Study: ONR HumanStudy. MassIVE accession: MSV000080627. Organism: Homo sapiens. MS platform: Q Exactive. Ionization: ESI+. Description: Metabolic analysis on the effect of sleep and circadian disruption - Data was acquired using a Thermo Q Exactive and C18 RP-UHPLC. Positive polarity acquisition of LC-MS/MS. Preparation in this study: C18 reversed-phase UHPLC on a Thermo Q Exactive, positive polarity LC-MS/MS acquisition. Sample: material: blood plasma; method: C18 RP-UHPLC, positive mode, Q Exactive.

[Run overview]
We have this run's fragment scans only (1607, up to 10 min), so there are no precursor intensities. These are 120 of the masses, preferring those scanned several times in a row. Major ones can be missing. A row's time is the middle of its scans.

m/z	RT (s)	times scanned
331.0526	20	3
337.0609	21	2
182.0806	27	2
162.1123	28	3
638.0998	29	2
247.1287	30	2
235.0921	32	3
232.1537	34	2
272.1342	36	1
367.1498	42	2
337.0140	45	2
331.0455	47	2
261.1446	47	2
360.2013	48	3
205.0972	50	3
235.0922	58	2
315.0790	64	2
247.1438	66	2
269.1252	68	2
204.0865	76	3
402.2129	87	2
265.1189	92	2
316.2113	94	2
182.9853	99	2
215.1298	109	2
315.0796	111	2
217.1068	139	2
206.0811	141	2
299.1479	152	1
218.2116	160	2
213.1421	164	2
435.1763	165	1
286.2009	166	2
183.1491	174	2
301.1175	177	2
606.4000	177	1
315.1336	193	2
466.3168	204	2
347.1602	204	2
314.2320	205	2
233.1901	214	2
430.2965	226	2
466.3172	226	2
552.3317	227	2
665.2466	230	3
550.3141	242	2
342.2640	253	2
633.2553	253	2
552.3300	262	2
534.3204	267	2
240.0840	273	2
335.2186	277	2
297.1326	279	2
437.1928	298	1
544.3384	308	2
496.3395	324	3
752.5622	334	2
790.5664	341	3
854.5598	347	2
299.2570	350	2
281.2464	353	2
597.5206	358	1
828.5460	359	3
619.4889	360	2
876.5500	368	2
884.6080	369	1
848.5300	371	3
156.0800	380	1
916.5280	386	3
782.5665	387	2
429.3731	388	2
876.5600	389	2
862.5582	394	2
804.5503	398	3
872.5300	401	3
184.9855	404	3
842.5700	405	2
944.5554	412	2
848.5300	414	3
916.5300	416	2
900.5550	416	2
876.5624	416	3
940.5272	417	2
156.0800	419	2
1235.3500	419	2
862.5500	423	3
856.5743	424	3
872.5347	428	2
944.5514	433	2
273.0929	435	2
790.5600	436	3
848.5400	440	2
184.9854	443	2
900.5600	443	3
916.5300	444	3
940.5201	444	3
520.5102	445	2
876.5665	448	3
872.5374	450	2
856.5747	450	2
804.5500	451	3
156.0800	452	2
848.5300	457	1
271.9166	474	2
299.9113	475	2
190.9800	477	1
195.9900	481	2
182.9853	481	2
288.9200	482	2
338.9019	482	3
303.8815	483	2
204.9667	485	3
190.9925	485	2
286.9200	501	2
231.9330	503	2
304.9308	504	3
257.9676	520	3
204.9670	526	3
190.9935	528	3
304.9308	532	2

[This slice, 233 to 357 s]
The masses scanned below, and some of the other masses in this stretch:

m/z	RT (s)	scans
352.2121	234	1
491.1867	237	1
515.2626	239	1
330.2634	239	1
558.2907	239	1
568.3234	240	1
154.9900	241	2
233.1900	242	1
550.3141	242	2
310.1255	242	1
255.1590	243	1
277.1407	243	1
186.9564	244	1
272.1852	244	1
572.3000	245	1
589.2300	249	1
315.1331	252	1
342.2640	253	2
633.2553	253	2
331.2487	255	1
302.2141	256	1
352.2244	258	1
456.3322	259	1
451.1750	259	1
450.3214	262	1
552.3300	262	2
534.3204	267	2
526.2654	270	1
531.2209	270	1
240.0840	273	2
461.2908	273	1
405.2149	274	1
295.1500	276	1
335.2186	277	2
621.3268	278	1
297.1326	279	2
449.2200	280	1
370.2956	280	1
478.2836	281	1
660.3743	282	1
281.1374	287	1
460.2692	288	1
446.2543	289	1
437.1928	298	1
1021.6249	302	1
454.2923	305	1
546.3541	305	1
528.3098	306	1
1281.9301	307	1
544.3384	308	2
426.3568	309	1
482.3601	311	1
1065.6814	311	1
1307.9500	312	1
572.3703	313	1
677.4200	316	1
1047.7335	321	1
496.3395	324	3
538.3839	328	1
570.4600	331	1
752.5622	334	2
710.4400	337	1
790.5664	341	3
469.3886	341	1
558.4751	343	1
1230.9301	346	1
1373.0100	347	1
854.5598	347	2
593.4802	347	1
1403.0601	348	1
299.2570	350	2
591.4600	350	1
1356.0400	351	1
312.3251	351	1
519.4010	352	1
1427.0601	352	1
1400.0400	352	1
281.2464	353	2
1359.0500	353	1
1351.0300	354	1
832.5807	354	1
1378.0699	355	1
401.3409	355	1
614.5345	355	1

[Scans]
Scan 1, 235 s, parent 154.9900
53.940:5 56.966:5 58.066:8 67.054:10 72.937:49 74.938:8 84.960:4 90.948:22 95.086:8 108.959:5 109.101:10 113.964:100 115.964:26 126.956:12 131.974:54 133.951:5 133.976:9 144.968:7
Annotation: Reads as inorganic or metal-containing ion. Estimated probability 0.80.

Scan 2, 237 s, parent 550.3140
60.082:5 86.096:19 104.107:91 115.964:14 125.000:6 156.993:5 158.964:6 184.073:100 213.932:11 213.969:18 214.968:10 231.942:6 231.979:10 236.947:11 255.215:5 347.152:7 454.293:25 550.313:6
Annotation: C26H49NO9P+; most likely C26H48NO9P as [M+H]+. No structure assigned. Estimated probability 0.79. Likely class: Glycerophospholipids. This scan alone may not settle the call.
Peak formulas, by exact mass:
  60.082: C3H10N+
  86.096: C5H12N+
  104.107: C5H14NO+
  125.000: C2H6O4P+
  184.073: C5H15NO4P+
  454.293: C21H45NO7P+ (loss of C5H4O2)
  550.313: C26H49NO9P+ (precursor)

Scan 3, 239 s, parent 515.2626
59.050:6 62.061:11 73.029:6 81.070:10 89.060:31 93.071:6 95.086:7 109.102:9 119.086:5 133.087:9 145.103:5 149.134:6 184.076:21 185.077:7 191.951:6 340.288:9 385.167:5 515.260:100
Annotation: By mass alone: 119.086 C9H11+, 109.102 C8H13+, 95.086 C7H11+, 93.071 C7H9+, 89.060 C4H9O2+, 81.070 C6H9+, 73.029 C3H5O2+, 62.061 C2H8NO+, 59.050 C3H7O+. Formula: undetermined. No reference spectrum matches.

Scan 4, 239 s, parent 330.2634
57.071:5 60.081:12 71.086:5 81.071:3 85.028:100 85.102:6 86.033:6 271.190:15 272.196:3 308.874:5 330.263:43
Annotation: [M+H]+ of CAR 11:0, C18H35NO4 (rule-based lipid annotation). Branching and the place of the chain on the backbone are not determined.
Peak formulas, by exact mass:
  57.071: C4H9+
  60.081: C3H10N+
  71.086: C5H11+
  85.028: C4H5O2+
  85.102: C6H13+
  271.190: C15H27O4+ (loss of C3H9N)
  330.263: C18H36NO4+ (precursor)

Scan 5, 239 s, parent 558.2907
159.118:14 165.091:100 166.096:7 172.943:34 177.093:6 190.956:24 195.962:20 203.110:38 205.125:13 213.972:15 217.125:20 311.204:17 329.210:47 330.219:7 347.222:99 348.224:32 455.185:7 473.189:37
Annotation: The ion is C27H44NO11+. Estimated probability 0.97.
Peak formulas, by exact mass:
  165.091: C10H13O2+
  311.204: C14H31O7+
  329.210: C21H29O3+
  347.222: C21H31O4+
  473.189: C21H31NO11+•

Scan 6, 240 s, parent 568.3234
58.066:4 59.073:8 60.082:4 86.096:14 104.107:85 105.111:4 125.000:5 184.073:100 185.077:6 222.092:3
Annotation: A weak lead: PC 18:1;O2, C26H50NO10P, [M+H]+. Estimated probability 0.66.
Peak formulas, by exact mass:
  58.066: C3H8N+
  86.096: C5H12N+
  104.107: C5H14NO+
  125.000: C2H6O4P+
  184.073: C5H15NO4P+

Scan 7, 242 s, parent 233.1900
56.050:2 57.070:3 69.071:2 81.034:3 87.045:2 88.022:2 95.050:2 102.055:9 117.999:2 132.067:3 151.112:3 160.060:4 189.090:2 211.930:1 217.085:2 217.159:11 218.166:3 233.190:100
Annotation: Ion formula probably C16H25O+. The call may need more than this one scan.

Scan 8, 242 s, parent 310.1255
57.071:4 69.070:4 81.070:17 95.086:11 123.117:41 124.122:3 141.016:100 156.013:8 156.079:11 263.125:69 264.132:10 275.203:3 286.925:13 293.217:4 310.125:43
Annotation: Ion formula probably C13H21NNaO6+. Estimated probability 0.62.
Peak formulas, by exact mass:
  57.071: C4H9+
  81.070: C6H9+
  95.086: C7H11+
  123.117: C9H15+
  141.016: C4H6NaO4+
  156.079: C9H11NNa+
  310.125: C13H21NNaO6+ (precursor)

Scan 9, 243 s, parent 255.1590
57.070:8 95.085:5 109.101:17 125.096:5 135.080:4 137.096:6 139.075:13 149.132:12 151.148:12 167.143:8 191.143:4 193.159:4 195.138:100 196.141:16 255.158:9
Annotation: C14H23O4+; most likely C14H22O4 as [M+H]+. No structure assigned. Estimated probability 0.91.
Peak formulas, by exact mass:
  57.070: C4H9+
  95.085: C7H11+
  109.101: C8H13+
  125.096: C8H13O+
  137.096: C9H13O+
  139.075: C8H11O2+
  149.132: C11H17+
  151.148: C11H19+
  167.143: C11H19O+ (loss of C3H4O3)
  195.138: C12H19O2+ (loss of C2H4O2)
  255.158: C14H23O4+ (precursor)

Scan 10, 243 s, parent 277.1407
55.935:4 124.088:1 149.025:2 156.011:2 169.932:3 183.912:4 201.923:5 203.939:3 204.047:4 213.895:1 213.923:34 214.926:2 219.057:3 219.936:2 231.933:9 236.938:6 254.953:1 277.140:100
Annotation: Elutes with scan 9, and together they fit one molecule, C14H22O4, as [M+H]+ there and [M+Na]+ here. The ion is then C14H22NaO4+.

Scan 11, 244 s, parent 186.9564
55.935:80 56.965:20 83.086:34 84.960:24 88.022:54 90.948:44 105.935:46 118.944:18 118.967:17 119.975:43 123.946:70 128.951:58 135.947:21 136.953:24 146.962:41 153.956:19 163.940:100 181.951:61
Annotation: Reads as inorganic or metal-containing ion. Estimated probability 0.80.

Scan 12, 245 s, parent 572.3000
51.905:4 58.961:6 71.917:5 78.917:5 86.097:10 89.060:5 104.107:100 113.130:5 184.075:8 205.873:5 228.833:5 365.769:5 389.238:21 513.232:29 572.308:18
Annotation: Elutes with scan 2, and together they fit one molecule, C26H48NO9P, as [M+H]+ there and [M+Na]+ here. Going by this scan only: By mass alone: 104.107 C5H14NO+, 86.097 C5H12N+. Formula: undetermined. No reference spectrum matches.

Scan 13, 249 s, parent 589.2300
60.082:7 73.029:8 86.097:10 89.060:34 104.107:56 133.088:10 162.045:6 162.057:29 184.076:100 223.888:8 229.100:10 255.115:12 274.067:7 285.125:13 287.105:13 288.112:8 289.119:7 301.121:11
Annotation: By mass alone: 104.107 C5H14NO+, 89.060 C4H9O2+, 86.097 C5H12N+, 73.029 C3H5O2+, 60.082 C3H10N+. Formula: undetermined. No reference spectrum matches.

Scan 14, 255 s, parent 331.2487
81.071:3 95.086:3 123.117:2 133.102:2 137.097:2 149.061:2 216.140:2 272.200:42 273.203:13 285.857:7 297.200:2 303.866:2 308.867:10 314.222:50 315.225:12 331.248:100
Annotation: Ion formula probably C18H35O5+. This scan alone may not settle the call.

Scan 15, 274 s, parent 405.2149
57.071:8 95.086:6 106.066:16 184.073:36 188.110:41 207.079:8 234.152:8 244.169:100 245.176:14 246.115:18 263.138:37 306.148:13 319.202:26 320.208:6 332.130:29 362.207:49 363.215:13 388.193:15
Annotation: By mass alone: 95.086 C7H11+, 57.071 C4H9+. Formula: undetermined. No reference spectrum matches.

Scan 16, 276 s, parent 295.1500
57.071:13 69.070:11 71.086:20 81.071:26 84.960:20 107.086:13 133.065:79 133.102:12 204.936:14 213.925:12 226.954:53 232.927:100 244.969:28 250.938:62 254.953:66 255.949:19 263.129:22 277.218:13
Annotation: By mass alone: 107.086 C8H11+, 81.071 C6H9+, 71.086 C5H11+, 69.070 C5H9+, 57.071 C4H9+. Formula: undetermined. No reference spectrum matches.

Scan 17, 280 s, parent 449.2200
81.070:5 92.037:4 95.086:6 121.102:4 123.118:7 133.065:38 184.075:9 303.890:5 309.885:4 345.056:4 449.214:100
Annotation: By mass alone: 121.102 C9H13+, 95.086 C7H11+, 81.070 C6H9+. Formula: undetermined. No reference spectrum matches.

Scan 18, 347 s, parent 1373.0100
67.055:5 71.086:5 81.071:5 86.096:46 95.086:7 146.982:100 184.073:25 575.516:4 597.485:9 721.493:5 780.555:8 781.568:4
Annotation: By mass alone: 95.086 C7H11+, 86.096 C5H12N+, 81.071 C6H9+. Formula: undetermined. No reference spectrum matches.

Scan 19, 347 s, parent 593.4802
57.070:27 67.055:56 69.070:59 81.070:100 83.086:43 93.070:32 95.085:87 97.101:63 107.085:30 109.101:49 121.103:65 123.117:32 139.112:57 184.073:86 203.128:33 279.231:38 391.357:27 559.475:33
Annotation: By mass alone: 123.117 C9H15+, 109.101 C8H13+, 107.085 C8H11+, 97.101 C7H13+, 95.085 C7H11+, 93.070 C7H9+, 83.086 C6H11+, 81.070 C6H9+, 69.070 C5H9+, 67.055 C5H7+, 57.070 C4H9+. Formula: undetermined. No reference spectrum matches.

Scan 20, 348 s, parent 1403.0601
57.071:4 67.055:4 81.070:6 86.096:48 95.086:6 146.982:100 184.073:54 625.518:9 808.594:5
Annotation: By mass alone: 95.086 C7H11+, 86.096 C5H12N+, 81.070 C6H9+. Formula: undetermined. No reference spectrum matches.

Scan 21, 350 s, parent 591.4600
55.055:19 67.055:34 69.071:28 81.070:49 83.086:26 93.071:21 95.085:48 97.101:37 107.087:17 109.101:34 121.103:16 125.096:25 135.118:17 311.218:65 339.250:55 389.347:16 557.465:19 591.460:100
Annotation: Ion formula probably C36H63O6+. This scan alone may not settle the call.

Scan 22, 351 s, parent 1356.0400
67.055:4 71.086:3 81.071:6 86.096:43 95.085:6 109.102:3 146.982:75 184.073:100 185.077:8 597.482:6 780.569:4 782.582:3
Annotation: By mass alone: 95.085 C7H11+, 86.096 C5H12N+, 81.071 C6H9+. Formula: undetermined. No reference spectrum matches.

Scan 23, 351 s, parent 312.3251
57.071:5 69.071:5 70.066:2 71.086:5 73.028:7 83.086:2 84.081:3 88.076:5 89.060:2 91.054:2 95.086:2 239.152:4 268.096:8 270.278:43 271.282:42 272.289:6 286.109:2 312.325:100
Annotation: Ion formula probably C20H42NO+. Estimated probability 0.69.
Peak formulas, by exact mass:
  57.071: C4H9+
  69.071: C5H9+
  70.066: C4H8N+
  71.086: C5H11+
  83.086: C6H11+
  84.081: C5H10N+
  88.076: C4H10NO+
  95.086: C7H11+
  270.278: C17H36NO+ (loss of C3H6)
  312.325: C20H42NO+ (precursor)

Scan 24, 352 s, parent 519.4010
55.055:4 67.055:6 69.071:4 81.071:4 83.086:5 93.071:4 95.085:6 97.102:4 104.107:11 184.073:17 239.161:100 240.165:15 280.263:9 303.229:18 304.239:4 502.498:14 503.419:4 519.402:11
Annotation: By mass alone: 104.107 C5H14NO+, 95.085 C7H11+, 67.055 C5H7+. Formula: undetermined. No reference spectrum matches.

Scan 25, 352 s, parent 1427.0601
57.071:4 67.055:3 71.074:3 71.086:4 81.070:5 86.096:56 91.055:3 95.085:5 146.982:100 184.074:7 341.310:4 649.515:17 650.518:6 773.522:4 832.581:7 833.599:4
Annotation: By mass alone: 95.085 C7H11+, 86.096 C5H12N+. Formula: undetermined. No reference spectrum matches.

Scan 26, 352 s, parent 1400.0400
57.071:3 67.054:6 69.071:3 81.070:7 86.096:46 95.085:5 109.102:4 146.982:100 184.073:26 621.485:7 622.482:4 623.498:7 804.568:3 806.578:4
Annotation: Ion formula probably C78H149N2O14P2+. Another ion of the same compound would help confirm this. Much of the strong signal is not assigned to this ion.

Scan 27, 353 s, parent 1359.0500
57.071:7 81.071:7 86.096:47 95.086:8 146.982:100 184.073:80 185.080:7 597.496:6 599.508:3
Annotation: By mass alone: 95.086 C7H11+, 86.096 C5H12N+, 81.071 C6H9+, 57.071 C4H9+. Formula: undetermined. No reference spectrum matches.

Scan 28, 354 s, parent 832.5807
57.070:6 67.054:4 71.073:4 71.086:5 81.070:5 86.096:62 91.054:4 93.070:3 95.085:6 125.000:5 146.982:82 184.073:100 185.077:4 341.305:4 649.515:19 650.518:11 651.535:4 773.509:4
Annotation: C48H83NO8P+; most likely C48H82NO8P as [M+H]+. No structure assigned. Estimated probability 0.83. Likely class: Glycerophospholipids. This scan alone may not settle the call.
Peak formulas, by exact mass:
  57.070: C4H9+
  71.086: C5H11+
  81.070: C6H9+
  86.096: C5H12N+
  91.054: C7H7+
  95.085: C7H11+
  125.000: C2H6O4P+
  184.073: C5H15NO4P+
  773.509: C45H74O8P+ (loss of C3H9N)

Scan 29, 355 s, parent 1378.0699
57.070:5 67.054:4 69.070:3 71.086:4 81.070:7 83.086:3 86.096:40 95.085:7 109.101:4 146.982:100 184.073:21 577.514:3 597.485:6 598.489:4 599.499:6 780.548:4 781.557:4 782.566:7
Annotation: By mass alone: 95.085 C7H11+, 86.096 C5H12N+, 81.070 C6H9+, 57.070 C4H9+. Formula: undetermined. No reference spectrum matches.

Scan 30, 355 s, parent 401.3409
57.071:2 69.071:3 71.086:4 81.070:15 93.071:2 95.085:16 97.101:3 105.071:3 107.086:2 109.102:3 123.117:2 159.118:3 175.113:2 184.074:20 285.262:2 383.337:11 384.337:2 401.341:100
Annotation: By mass alone: 123.117 C9H15+, 109.102 C8H13+, 107.086 C8H11+, 105.071 C8H9+, 97.101 C7H13+, 95.085 C7H11+, 93.071 C7H9+, 81.070 C6H9+, 71.086 C5H11+, 69.071 C5H9+, 57.071 C4H9+. Formula: undetermined. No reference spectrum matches.

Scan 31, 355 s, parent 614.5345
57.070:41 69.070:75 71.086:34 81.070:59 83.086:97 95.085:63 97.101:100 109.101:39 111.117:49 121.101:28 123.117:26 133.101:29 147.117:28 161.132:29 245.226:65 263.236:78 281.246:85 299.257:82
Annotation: Ion formula probably C36H72NO6+. Estimated probability 0.62.
Peak formulas, by exact mass:
  57.070: C4H9+
  69.070: C5H9+
  71.086: C5H11+
  81.070: C6H9+
  83.086: C6H11+
  95.085: C7H11+
  97.101: C7H13+
  109.101: C8H13+
  111.117: C8H15+
  121.101: C9H13+
  123.117: C9H15+
  133.101: C10H13+
  147.117: C11H15+
  161.132: C12H17+
  245.226: C18H29+
  263.236: C18H31O+
  281.246: C18H33O2+
  299.257: C18H35O3+

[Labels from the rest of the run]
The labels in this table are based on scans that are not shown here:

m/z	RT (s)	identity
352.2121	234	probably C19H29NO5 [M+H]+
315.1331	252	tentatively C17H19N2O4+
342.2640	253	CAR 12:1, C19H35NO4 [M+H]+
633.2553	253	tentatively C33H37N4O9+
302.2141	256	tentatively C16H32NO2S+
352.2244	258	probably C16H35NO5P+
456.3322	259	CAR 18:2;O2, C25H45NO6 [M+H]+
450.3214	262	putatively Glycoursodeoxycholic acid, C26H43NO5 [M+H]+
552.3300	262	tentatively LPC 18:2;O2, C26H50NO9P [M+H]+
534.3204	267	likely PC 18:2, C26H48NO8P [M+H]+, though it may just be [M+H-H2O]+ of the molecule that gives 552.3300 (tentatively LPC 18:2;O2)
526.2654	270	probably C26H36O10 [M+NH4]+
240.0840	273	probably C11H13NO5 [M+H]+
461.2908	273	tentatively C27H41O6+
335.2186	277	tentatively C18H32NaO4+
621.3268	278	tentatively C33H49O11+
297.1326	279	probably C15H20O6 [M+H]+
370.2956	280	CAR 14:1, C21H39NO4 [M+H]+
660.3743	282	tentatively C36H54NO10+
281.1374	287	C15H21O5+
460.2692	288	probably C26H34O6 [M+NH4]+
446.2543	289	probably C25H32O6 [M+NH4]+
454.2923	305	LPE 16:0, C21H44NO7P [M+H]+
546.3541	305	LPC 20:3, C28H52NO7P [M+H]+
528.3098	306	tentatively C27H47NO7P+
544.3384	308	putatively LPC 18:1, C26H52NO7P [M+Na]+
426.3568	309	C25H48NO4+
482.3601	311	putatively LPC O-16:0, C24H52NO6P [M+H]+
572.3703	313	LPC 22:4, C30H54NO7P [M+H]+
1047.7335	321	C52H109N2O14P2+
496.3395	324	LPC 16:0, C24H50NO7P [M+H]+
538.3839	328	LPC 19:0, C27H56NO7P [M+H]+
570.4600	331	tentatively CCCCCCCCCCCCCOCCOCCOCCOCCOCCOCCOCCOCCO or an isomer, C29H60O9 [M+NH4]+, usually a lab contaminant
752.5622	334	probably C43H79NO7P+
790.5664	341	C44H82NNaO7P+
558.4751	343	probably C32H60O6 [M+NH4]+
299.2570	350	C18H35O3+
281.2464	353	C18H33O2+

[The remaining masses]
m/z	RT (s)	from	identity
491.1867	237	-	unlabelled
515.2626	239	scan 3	unlabelled
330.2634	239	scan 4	CAR 11:0, C18H35NO4 [M+H]+
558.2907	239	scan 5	C27H44NO11+
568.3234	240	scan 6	tentatively PC 18:1;O2, C26H50NO10P [M+H]+
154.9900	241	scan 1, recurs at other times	probably an inorganic or metal-containing ion (perhaps background, or a peak's tail)
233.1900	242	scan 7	tentatively C16H25O+
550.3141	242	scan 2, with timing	probably [M+H-H2O]+ of the molecule that gives 568.3234 (tentatively PC 18:1;O2)
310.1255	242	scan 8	tentatively C13H21NNaO6+
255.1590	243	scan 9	probably C14H22O4 [M+H]+
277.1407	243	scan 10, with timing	probably [M+Na]+ of the molecule that gives 255.1590 (C14H22O4)
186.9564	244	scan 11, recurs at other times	probably an inorganic or metal-containing ion (perhaps background, or a peak's tail)
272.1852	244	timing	probably [M+NH4]+ of the molecule that gives 255.1590 (C14H22O4)
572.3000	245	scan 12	unlabelled
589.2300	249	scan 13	unlabelled
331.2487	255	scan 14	tentatively C18H35O5+
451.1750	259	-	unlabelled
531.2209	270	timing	probably [M+Na]+ of the molecule that gives 526.2654 (C26H36O10)
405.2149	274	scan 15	unlabelled
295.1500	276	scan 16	unlabelled
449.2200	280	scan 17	unlabelled
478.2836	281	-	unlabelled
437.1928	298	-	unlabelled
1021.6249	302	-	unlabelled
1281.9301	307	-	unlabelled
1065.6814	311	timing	probably [2M+Na]+ of the molecule that gives 544.3384 (putatively LPC 18:1)
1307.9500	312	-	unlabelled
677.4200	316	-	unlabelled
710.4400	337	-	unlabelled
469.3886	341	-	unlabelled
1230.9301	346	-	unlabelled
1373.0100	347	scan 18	unlabelled
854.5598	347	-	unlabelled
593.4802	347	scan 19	unlabelled
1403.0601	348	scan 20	unlabelled
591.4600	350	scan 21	tentatively C36H63O6+
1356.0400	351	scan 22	unlabelled
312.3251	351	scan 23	tentatively C20H42NO+
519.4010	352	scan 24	unlabelled
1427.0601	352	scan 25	unlabelled
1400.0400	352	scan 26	tentatively C78H149N2O14P2+ (the spectrum may be mixed)
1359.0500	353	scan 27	unlabelled
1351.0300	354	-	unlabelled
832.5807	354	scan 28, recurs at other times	probably C48H82NO8P [M+H]+ (perhaps background, or a peak's tail)
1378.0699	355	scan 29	unlabelled
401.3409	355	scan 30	unlabelled
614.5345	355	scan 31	tentatively C36H72NO6+

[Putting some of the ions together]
- At 240 s, 2 masses probably come from one molecule, tentatively PC 18:1;O2 (C26H50NO10P): 568.3234 [M+H]+ and 550.3141 [M+H-H2O]+.
- At 243 s, 3 masses probably come from one molecule, C14H22O4: 255.1590 [M+H]+, 277.1407 [M+Na]+ and 272.1852 [M+NH4]+.
- At 270 s, 2 masses probably come from one molecule, C26H36O10: 526.2654 [M+NH4]+ and 531.2209 [M+Na]+.
- At 308 s, 2 masses probably come from one molecule, putatively LPC 18:1 (C26H52NO7P): 544.3384 [M+Na]+ and 1065.6814 [2M+Na]+.